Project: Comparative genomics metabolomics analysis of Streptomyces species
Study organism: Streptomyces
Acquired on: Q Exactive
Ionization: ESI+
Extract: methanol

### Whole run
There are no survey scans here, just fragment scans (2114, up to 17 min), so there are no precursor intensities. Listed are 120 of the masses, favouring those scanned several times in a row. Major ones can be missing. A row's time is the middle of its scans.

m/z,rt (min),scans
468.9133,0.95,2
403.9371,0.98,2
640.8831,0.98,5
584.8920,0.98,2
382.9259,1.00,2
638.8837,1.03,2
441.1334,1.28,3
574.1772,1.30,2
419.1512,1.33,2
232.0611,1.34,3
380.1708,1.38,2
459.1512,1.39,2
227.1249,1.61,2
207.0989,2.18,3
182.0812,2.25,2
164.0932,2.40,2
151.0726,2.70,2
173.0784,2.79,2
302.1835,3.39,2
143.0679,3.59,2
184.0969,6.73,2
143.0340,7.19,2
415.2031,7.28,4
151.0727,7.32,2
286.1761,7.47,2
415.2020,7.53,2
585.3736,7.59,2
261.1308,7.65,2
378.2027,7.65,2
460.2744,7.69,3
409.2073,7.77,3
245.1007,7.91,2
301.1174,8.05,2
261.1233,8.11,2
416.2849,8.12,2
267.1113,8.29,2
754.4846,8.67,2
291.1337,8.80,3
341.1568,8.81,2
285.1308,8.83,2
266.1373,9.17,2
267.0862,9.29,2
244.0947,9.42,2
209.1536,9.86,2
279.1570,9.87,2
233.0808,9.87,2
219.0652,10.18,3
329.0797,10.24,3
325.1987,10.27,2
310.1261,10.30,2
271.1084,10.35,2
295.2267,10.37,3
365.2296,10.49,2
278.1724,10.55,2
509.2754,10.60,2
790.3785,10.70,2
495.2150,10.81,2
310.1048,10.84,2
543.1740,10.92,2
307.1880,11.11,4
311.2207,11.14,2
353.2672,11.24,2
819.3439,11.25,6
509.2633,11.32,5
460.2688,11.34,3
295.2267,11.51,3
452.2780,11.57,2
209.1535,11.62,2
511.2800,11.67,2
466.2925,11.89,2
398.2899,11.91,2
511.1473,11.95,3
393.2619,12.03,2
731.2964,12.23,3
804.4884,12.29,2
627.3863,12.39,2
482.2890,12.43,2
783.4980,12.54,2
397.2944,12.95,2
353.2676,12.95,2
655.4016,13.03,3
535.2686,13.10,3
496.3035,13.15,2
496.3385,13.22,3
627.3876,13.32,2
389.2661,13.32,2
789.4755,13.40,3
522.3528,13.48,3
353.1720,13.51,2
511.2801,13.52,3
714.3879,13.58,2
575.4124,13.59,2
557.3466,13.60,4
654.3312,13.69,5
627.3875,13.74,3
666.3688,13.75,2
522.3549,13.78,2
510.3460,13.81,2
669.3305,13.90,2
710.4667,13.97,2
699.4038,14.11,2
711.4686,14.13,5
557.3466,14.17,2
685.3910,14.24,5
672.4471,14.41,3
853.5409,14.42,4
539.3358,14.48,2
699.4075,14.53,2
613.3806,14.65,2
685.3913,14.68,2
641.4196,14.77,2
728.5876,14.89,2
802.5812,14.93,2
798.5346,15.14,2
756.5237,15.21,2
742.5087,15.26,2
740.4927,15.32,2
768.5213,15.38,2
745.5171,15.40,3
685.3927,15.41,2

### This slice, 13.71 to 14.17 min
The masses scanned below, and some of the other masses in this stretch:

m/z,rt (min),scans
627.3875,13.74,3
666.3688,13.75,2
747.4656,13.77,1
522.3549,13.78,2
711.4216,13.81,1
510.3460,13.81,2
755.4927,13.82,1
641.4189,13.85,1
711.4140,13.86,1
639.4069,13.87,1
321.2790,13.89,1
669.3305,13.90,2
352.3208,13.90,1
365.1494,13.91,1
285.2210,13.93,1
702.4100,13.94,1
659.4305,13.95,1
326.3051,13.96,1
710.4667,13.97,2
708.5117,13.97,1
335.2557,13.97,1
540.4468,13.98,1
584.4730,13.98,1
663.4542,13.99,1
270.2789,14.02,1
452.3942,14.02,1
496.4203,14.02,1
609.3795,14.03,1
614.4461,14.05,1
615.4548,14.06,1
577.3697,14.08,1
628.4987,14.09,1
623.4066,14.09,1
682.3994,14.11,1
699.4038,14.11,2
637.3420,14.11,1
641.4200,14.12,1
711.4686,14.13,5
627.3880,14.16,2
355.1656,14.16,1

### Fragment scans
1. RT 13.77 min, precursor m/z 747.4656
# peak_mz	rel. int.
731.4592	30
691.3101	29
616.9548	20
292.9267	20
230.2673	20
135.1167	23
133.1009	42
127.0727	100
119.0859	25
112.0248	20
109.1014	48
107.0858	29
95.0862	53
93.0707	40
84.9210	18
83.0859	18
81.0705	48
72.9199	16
[M+Na]+ of C40H68O11; probably Nigericin, COC1CC(CC2CCC(C)C(C(C)C(=O)O)O2)OC2(OC(C)(C3CCC(C)(C4OC(C5OC(O)(CO)C(C)CC5C)CC4C)O3)CC2C)C1C or a near isomer. Another ion of the same compound would help confirm this.
Peak formulas, by exact mass:
  m/z 81.0705 C6H9+
  m/z 83.0859 C6H11+
  m/z 93.0707 C7H9+
  m/z 95.0862 C7H11+
  m/z 107.0858 C8H11+
  m/z 109.1014 C8H13+
  m/z 119.0859 C9H11+
  m/z 127.0727 C5H12NaO2+
  m/z 133.1009 C10H13+
  m/z 135.1167 C10H15+

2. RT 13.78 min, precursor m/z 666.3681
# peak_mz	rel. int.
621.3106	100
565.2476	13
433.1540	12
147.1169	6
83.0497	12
Precursor loses C2H7N to 621.3106. By mass alone: 147.1169 C11H15+, 83.0497 C5H7O+. No formula scored well. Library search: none.

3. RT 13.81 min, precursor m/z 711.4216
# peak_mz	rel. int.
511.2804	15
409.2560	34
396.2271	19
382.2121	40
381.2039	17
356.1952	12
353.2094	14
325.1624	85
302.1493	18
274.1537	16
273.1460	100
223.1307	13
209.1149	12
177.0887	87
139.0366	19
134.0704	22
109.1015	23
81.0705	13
By mass alone: 109.1015 C8H13+, 81.0705 C6H9+. No formula scored well. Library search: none.

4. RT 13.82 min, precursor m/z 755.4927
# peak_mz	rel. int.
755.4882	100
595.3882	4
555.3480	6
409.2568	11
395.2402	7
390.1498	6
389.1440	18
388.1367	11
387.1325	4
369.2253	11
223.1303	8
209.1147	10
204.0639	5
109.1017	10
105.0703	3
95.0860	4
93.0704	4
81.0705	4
By mass alone: 109.1017 C8H13+, 105.0703 C8H9+, 95.0860 C7H11+, 93.0704 C7H9+, 81.0705 C6H9+. No formula scored well. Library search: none.

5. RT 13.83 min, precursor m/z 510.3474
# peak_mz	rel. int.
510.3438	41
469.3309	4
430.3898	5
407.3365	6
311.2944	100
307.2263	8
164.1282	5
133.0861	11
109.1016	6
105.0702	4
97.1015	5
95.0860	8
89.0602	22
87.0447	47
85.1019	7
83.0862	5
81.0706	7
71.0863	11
By mass alone: 133.0861 C6H13O3+, 109.1016 C8H13+, 95.0860 C7H11+, 89.0602 C4H9O2+, 87.0447 C4H7O2+, 85.1019 C6H13+, 81.0706 C6H9+. Commonly read as 89.0602 (polyethylene glycol unit), though other structures fit. Formula candidates: C25H54NO5P2+ 0.21. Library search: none.

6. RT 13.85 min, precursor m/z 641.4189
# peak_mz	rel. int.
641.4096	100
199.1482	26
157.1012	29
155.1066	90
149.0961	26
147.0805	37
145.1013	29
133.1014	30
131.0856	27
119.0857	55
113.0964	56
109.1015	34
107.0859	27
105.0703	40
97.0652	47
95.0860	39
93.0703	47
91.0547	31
Level 3: related to the [M+H]+ ion of Fucoxanthin, CC(=O)OC1CC(C)(C)C(=C=CC(C)=CC=CC(C)=CC=CC=C(C)C=CC=C(C)C(=O)CC23OC2(C)CC(O)CC3(C)C)C(C)(O)C1, with -H2O (-18.0106 Da). 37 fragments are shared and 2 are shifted. That gives C42H57O5+. The link is tentative.
Peak formulas, by exact mass:
  m/z 91.0547 C7H7+
  m/z 93.0703 C7H9+
  m/z 95.0860 C7H11+
  m/z 105.0703 C8H9+
  m/z 107.0859 C8H11+
  m/z 109.1015 C8H13+
  m/z 119.0857 C9H11+
  m/z 131.0856 C10H11+
  m/z 133.1014 C10H13+
  m/z 145.1013 C11H13+
  m/z 147.0805 C10H11O+
  m/z 149.0961 C10H13O+
  m/z 157.1012 C12H13+

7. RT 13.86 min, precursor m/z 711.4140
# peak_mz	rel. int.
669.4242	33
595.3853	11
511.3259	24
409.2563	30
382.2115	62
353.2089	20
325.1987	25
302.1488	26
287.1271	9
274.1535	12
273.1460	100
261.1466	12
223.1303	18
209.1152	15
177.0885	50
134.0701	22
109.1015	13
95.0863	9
By mass alone: 109.1015 C8H13+, 95.0863 C7H11+. No formula scored well. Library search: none.

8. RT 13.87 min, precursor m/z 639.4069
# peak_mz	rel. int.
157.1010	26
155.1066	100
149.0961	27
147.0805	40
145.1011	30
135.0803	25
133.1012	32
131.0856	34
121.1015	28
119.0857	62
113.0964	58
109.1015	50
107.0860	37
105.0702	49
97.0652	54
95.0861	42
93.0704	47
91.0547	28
By mass alone: 157.1010 C12H13+, 155.1066 C9H15O2+, 149.0961 C10H13O+, 145.1011 C11H13+, 133.1012 C10H13+, 131.0856 C10H11+, 121.1015 C9H13+, 119.0857 C9H11+, 113.0964 C7H13O+, 109.1015 C8H13+, 107.0860 C8H11+, 105.0702 C8H9+, 97.0652 C6H9O+, 95.0861 C7H11+, 93.0704 C7H9+, 91.0547 C7H7+. Commonly read as 91.0547 (benzyl or tropylium), though other structures fit. Formula candidates: C30H59N2O12+ 0.10. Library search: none.

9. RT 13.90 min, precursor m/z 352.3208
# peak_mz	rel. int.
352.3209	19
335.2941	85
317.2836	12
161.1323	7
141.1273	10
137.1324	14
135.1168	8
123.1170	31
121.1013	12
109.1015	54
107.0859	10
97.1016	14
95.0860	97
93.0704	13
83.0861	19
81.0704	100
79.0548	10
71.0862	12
Tentatively the lipid FA 22:3 (C22H38O2, [M+NH4]+).
Peak formulas, by exact mass:
  m/z 71.0862 C5H11+
  m/z 79.0548 C6H7+
  m/z 81.0704 C6H9+
  m/z 83.0861 C6H11+
  m/z 93.0704 C7H9+
  m/z 95.0860 C7H11+
  m/z 97.1016 C7H13+
  m/z 107.0859 C8H11+
  m/z 109.1015 C8H13+
  m/z 121.1013 C9H13+
  m/z 123.1170 C9H15+
  m/z 135.1168 C10H15+
  m/z 137.1324 C10H17+
  m/z 141.1273 C9H17O+
  m/z 161.1323 C12H17+
  m/z 317.2836 C22H37O+ (loss of H2O + NH3)
  m/z 335.2941 C22H39O2+ (loss of NH3)
  m/z 352.3209 precursor

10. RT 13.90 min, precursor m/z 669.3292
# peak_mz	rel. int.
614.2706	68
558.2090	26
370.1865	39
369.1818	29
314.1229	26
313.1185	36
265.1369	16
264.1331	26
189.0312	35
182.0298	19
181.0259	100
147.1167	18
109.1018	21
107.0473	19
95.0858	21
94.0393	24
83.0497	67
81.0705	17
By mass alone: 147.1167 C11H15+, 109.1018 C8H13+, 95.0858 C7H11+, 83.0497 C5H7O+, 81.0705 C6H9+. No formula scored well. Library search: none.

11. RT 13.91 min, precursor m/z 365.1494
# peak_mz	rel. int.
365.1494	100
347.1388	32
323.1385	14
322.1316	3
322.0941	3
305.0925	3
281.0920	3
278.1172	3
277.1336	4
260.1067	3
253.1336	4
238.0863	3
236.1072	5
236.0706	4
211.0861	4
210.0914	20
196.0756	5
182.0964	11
Ion C21H21N2O4+, likely [M+H]+ of C21H20N2O4; structure open.
Peak formulas, by exact mass:
  m/z 182.0964 C13H12N+
  m/z 196.0756 C13H10NO+
  m/z 210.0914 C14H12NO+
  m/z 211.0861 C13H11N2O+
  m/z 236.0706 C15H10NO2+
  m/z 236.1072 C16H14NO+
  m/z 238.0863 C15H12NO2+
  m/z 253.1336 C16H17N2O+
  m/z 260.1067 C18H14NO+
  m/z 277.1336 C18H17N2O+ (loss of C3H4O3)
  m/z 281.0920 C16H13N2O3+ (loss of C5H8O)
  m/z 305.0925 C18H13N2O3+ (loss of C3H8O)
  m/z 347.1388 C21H19N2O3+ (loss of H2O)
  m/z 365.1494 precursor

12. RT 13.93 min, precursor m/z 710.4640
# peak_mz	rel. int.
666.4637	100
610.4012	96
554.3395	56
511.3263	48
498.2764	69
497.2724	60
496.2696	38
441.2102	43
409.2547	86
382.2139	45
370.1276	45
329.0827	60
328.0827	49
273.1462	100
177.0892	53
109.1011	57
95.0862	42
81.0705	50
By mass alone: 109.1011 C8H13+, 95.0862 C7H11+, 81.0705 C6H9+. No formula scored well. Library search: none.

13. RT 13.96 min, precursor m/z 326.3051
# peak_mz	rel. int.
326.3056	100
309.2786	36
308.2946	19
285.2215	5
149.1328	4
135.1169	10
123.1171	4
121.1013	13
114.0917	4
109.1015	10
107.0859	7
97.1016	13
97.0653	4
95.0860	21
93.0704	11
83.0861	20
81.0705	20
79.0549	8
Tentatively the lipid NAE 18:1 (C20H39NO2, [M+H]+).
Peak formulas, by exact mass:
  m/z 79.0549 C6H7+
  m/z 81.0705 C6H9+
  m/z 83.0861 C6H11+
  m/z 93.0704 C7H9+
  m/z 95.0860 C7H11+
  m/z 97.0653 C6H9O+
  m/z 97.1016 C7H13+
  m/z 107.0859 C8H11+
  m/z 109.1015 C8H13+
  m/z 114.0917 C6H12NO+
  m/z 121.1013 C9H13+
  m/z 123.1171 C9H15+
  m/z 135.1169 C10H15+
  m/z 149.1328 C11H17+
  m/z 308.2946 C20H38NO+ (loss of H2O)
  m/z 309.2786 C20H37O2+ (loss of NH3)
  m/z 326.3056 precursor

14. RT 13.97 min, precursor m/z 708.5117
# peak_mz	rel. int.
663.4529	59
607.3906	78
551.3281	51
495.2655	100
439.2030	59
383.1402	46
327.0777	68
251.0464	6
Formula candidates: C44H71NO4P+ 0.12. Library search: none.

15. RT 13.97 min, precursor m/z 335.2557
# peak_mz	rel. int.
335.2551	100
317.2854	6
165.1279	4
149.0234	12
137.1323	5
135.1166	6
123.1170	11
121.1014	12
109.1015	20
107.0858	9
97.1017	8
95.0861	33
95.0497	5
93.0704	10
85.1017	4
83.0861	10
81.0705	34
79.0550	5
By mass alone: 137.1323 C10H17+, 135.1166 C10H15+, 123.1170 C9H15+, 121.1014 C9H13+, 109.1015 C8H13+, 107.0858 C8H11+, 97.1017 C7H13+, 95.0861 C7H11+, 95.0497 C6H7O+, 93.0704 C7H9+, 85.1017 C6H13+, 83.0861 C6H11+, 81.0705 C6H9+, 79.0550 C6H7+. Formula candidates: C19H36NaO3+ 0.15. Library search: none.

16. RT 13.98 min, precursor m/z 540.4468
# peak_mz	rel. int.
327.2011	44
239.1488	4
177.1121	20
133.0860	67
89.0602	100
Tentatively CCCCCCCCCCCCCCOCCOCCOCCOCCOCCOCCOCCO or a related isomer (C28H58O8, [M+NH4]+). Likely class: Organooxygen compounds.
Peak formulas, by exact mass:
  m/z 239.1488 C10H23O6+
  m/z 327.2011 C14H31O8+

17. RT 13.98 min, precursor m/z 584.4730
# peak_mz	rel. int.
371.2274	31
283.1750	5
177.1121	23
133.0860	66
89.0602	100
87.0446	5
Tentatively CCCCCCCCCCCCCCOCCOCCOCCOCCOCCOCCOCCOCCO or a related isomer (C30H62O9, [M+NH4]+). Likely class: Organooxygen compounds.
Peak formulas, by exact mass:
  m/z 87.0446 C4H7O2+
  m/z 89.0602 C4H9O2+
  m/z 133.0860 C6H13O3+
  m/z 177.1121 C8H17O4+
  m/z 283.1750 C12H27O7+
  m/z 371.2274 C16H35O9+

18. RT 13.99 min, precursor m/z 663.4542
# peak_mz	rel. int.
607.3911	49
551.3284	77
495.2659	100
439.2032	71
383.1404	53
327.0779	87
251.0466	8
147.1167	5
Formula candidates: C42H64O4P+ 0.58. The first would be C42H63O4P as [M+H]+. Assuming C42H64O4P+: fragment formulas: 607.3911 C38H56O4P+, 551.3284 C34H48O4P+, 495.2659 C30H40O4P+, 439.2032 C26H32O4P+, 383.1404 C22H24O4P+, 327.0779 C18H16O4P+, 251.0466 C12H12O4P+, 147.1167 C11H15+. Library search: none.

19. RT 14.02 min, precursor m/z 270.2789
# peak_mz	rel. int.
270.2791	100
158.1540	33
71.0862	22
Ion C17H36NO+, likely [M+H]+ of C17H35NO; structure open.
Candidates for C17H35NO [M+H]+, with the chance of each:
  N-octylnonanamide, CCCCCCCCNC(=O)CCCCCCCC (0.12)
  none of these (0.88)
Peak formulas, by exact mass:
  m/z 71.0862 C5H11+
  m/z 158.1540 C9H20NO+
  m/z 270.2791 precursor

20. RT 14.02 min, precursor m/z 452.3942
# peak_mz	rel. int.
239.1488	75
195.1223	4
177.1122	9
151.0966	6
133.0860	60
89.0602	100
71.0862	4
[M+NH4]+ of C24H50O6; probably CCCCCCCCCCCCCCOCCOCCOCCOCCOCCO or a near isomer. Likely class: Organooxygen compounds.
Peak formulas, by exact mass:
  m/z 71.0862 C5H11+
  m/z 151.0966 C6H15O4+
  m/z 195.1223 C8H19O5+
  m/z 239.1488 C10H23O6+

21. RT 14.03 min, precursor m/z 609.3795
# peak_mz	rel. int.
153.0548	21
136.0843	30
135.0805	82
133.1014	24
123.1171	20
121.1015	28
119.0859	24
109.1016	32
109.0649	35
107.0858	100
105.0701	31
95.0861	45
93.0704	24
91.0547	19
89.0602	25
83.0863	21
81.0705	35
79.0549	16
By mass alone: 153.0548 C8H9O3+, 135.0805 C9H11O+, 133.1014 C10H13+, 123.1171 C9H15+, 121.1015 C9H13+, 119.0859 C9H11+, 109.1016 C8H13+, 109.0649 C7H9O+, 107.0858 C8H11+, 105.0701 C8H9+, 95.0861 C7H11+, 93.0704 C7H9+, 91.0547 C7H7+, 89.0602 C4H9O2+, 83.0863 C6H11+, 81.0705 C6H9+, 79.0549 C6H7+. Commonly read as 91.0547 (benzyl or tropylium), 89.0602 (polyethylene glycol unit), though other structures fit. No formula scored well. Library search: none.

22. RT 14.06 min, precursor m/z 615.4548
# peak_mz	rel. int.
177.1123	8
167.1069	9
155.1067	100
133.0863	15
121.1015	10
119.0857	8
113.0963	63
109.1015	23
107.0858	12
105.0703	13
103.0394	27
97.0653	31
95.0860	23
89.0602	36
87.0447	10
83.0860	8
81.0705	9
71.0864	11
By mass alone: 155.1067 C9H15O2+, 133.0863 C6H13O3+, 121.1015 C9H13+, 119.0857 C9H11+, 113.0963 C7H13O+, 109.1015 C8H13+, 107.0858 C8H11+, 105.0703 C8H9+, 103.0394 C4H7O3+, 97.0653 C6H9O+, 95.0860 C7H11+, 89.0602 C4H9O2+, 87.0447 C4H7O2+, 83.0860 C6H11+, 81.0705 C6H9+. Commonly read as 89.0602 (polyethylene glycol unit), though other structures fit. No formula scored well. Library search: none.

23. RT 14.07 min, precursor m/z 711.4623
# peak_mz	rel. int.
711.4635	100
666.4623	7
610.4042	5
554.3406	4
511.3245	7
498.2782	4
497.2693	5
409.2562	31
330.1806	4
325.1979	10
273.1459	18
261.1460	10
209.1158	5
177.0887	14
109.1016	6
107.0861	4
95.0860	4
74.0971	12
By mass alone: 109.1016 C8H13+, 107.0861 C8H11+, 95.0860 C7H11+, 74.0971 C4H12N+. No formula scored well. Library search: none.

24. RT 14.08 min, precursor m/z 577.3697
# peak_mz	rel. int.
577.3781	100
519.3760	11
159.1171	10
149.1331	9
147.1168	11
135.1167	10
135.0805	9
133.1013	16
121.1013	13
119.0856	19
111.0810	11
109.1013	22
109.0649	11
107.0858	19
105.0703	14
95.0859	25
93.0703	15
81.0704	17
Formula candidates: C28H53N2O10+ 0.60. Assuming C28H53N2O10+: peaks explained: 159.1171 C12H15+, 149.1331 C11H17+, 147.1168 C11H15+, 135.1167 C10H15+, 135.0805 C9H11O+, 133.1013 C10H13+, 121.1013 C9H13+, 119.0856 C9H11+, 111.0810 C7H11O+, 109.1013 C8H13+, 109.0649 C7H9O+, 107.0858 C8H11+, 105.0703 C8H9+, 95.0859 C7H11+, 93.0703 C7H9+, 81.0704 C6H9+. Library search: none.

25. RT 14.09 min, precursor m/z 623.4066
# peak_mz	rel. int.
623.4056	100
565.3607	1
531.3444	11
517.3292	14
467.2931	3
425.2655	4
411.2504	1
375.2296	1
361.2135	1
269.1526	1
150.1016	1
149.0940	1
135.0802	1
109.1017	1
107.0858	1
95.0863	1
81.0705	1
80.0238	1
Ion C40H56NaO4+, likely [M+Na]+ of C40H56O4; structure open. Likely class: Prenol lipids. A better scan would help confirm this.
Candidates for C40H56O4 [M+Na]+, with the chance of each:
  violaxanthin, CC(C=CC=C(C)C=CC12OC1(C)CC(O)CC2(C)C)=CC=CC=C(C)C=CC=C(C)C=CC12OC1(C)CC(O)CC2(C)C (0.05)
  capsorubin, CC(C=CC=C(C)C=CC(=O)C1(C)CC(O)CC1(C)C)=CC=CC=C(C)C=CC=C(C)C=CC(=O)C1(C)CC(O)CC1(C)C (0.04)
  9'-cis-neoxanthin, CC(C=C=C1C(C)(C)CC(O)CC1(C)O)=CC=CC(C)=CC=CC=C(C)C=CC=C(C)C=CC12OC1(C)CC(O)CC2(C)C (0.03)
  none of these (0.88)
Peak formulas, by exact mass:
  m/z 81.0705 C6H9+
  m/z 95.0863 C7H11+
  m/z 107.0858 C8H11+
  m/z 109.1017 C8H13+
  m/z 135.0802 C9H11O+
  m/z 149.0940 C8H14NaO+
  m/z 269.1526 C16H22NaO2+
  m/z 361.2135 C23H30NaO2+
  m/z 375.2296 C24H32NaO2+
  m/z 411.2504 C24H36NaO4+
  m/z 467.2931 C31H40NaO2+
  m/z 517.3292 C32H46NaO4+
  m/z 531.3444 C33H48NaO4+ (loss of C7H8)
  m/z 623.4056 precursor

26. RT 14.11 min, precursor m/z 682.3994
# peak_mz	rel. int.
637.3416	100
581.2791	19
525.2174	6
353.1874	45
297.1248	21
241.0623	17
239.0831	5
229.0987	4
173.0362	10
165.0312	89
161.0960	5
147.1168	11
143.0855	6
Precursor loses C2H7N to 637.3416. By mass alone: 147.1168 C11H15+, 143.0855 C11H11+. Formula candidates: C36H62NO7P2+ 0.43. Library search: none.

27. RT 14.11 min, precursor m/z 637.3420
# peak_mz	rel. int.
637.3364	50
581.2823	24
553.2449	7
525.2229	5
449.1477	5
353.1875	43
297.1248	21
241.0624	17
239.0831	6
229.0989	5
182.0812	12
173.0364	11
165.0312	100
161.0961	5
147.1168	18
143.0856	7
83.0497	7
Precursor loses C4H8 to 581.2823. By mass alone: 161.0961 C11H13O+, 147.1168 C11H15+, 143.0856 C11H11+, 83.0497 C5H7O+. No formula scored well. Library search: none.

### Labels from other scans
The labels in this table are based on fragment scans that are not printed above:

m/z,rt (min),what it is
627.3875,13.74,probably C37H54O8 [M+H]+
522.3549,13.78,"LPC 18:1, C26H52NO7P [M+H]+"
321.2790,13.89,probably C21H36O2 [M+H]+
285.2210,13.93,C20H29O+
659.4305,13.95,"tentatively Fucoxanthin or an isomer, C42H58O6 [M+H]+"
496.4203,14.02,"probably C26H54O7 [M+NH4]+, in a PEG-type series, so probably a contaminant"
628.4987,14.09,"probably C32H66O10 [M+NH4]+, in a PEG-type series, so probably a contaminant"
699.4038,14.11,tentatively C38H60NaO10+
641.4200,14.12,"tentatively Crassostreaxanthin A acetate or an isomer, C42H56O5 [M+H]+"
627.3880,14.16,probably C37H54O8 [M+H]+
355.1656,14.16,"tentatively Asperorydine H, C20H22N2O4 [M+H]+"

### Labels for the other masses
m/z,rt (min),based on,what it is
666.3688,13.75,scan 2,unlabelled
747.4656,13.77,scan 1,"likely Nigericin or an isomer, C40H68O11 [M+Na]+"
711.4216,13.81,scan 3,unlabelled
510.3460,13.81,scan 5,unlabelled
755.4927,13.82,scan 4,unlabelled
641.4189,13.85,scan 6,C42H57O5+
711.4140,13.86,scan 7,unlabelled
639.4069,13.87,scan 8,unlabelled
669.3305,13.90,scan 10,unlabelled
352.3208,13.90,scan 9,"tentatively FA 22:3, C22H38O2 [M+NH4]+"
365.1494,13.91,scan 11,probably C21H20N2O4 [M+H]+
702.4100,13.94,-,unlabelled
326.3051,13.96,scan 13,"tentatively NAE 18:1, C20H39NO2 [M+H]+"
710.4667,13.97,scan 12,unlabelled
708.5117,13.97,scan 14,unlabelled
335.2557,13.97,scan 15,unlabelled
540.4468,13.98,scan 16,"tentatively CCCCCCCCCCCCCCOCCOCCOCCOCCOCCOCCOCCO or an isomer, C28H58O8 [M+NH4]+, usually a lab contaminant"
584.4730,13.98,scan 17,"tentatively CCCCCCCCCCCCCCOCCOCCOCCOCCOCCOCCOCCOCCO or an isomer, C30H62O9 [M+NH4]+, usually a lab contaminant"
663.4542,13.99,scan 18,unlabelled
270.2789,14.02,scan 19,probably C17H35NO [M+H]+
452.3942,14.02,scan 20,"likely CCCCCCCCCCCCCCOCCOCCOCCOCCOCCO or an isomer, C24H50O6 [M+NH4]+, usually a lab contaminant"
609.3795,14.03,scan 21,unlabelled
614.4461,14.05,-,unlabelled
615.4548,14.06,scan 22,unlabelled
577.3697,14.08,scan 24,unlabelled
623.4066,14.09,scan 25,probably C40H56O4 [M+Na]+
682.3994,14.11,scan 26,unlabelled
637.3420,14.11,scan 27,unlabelled
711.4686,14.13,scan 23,unlabelled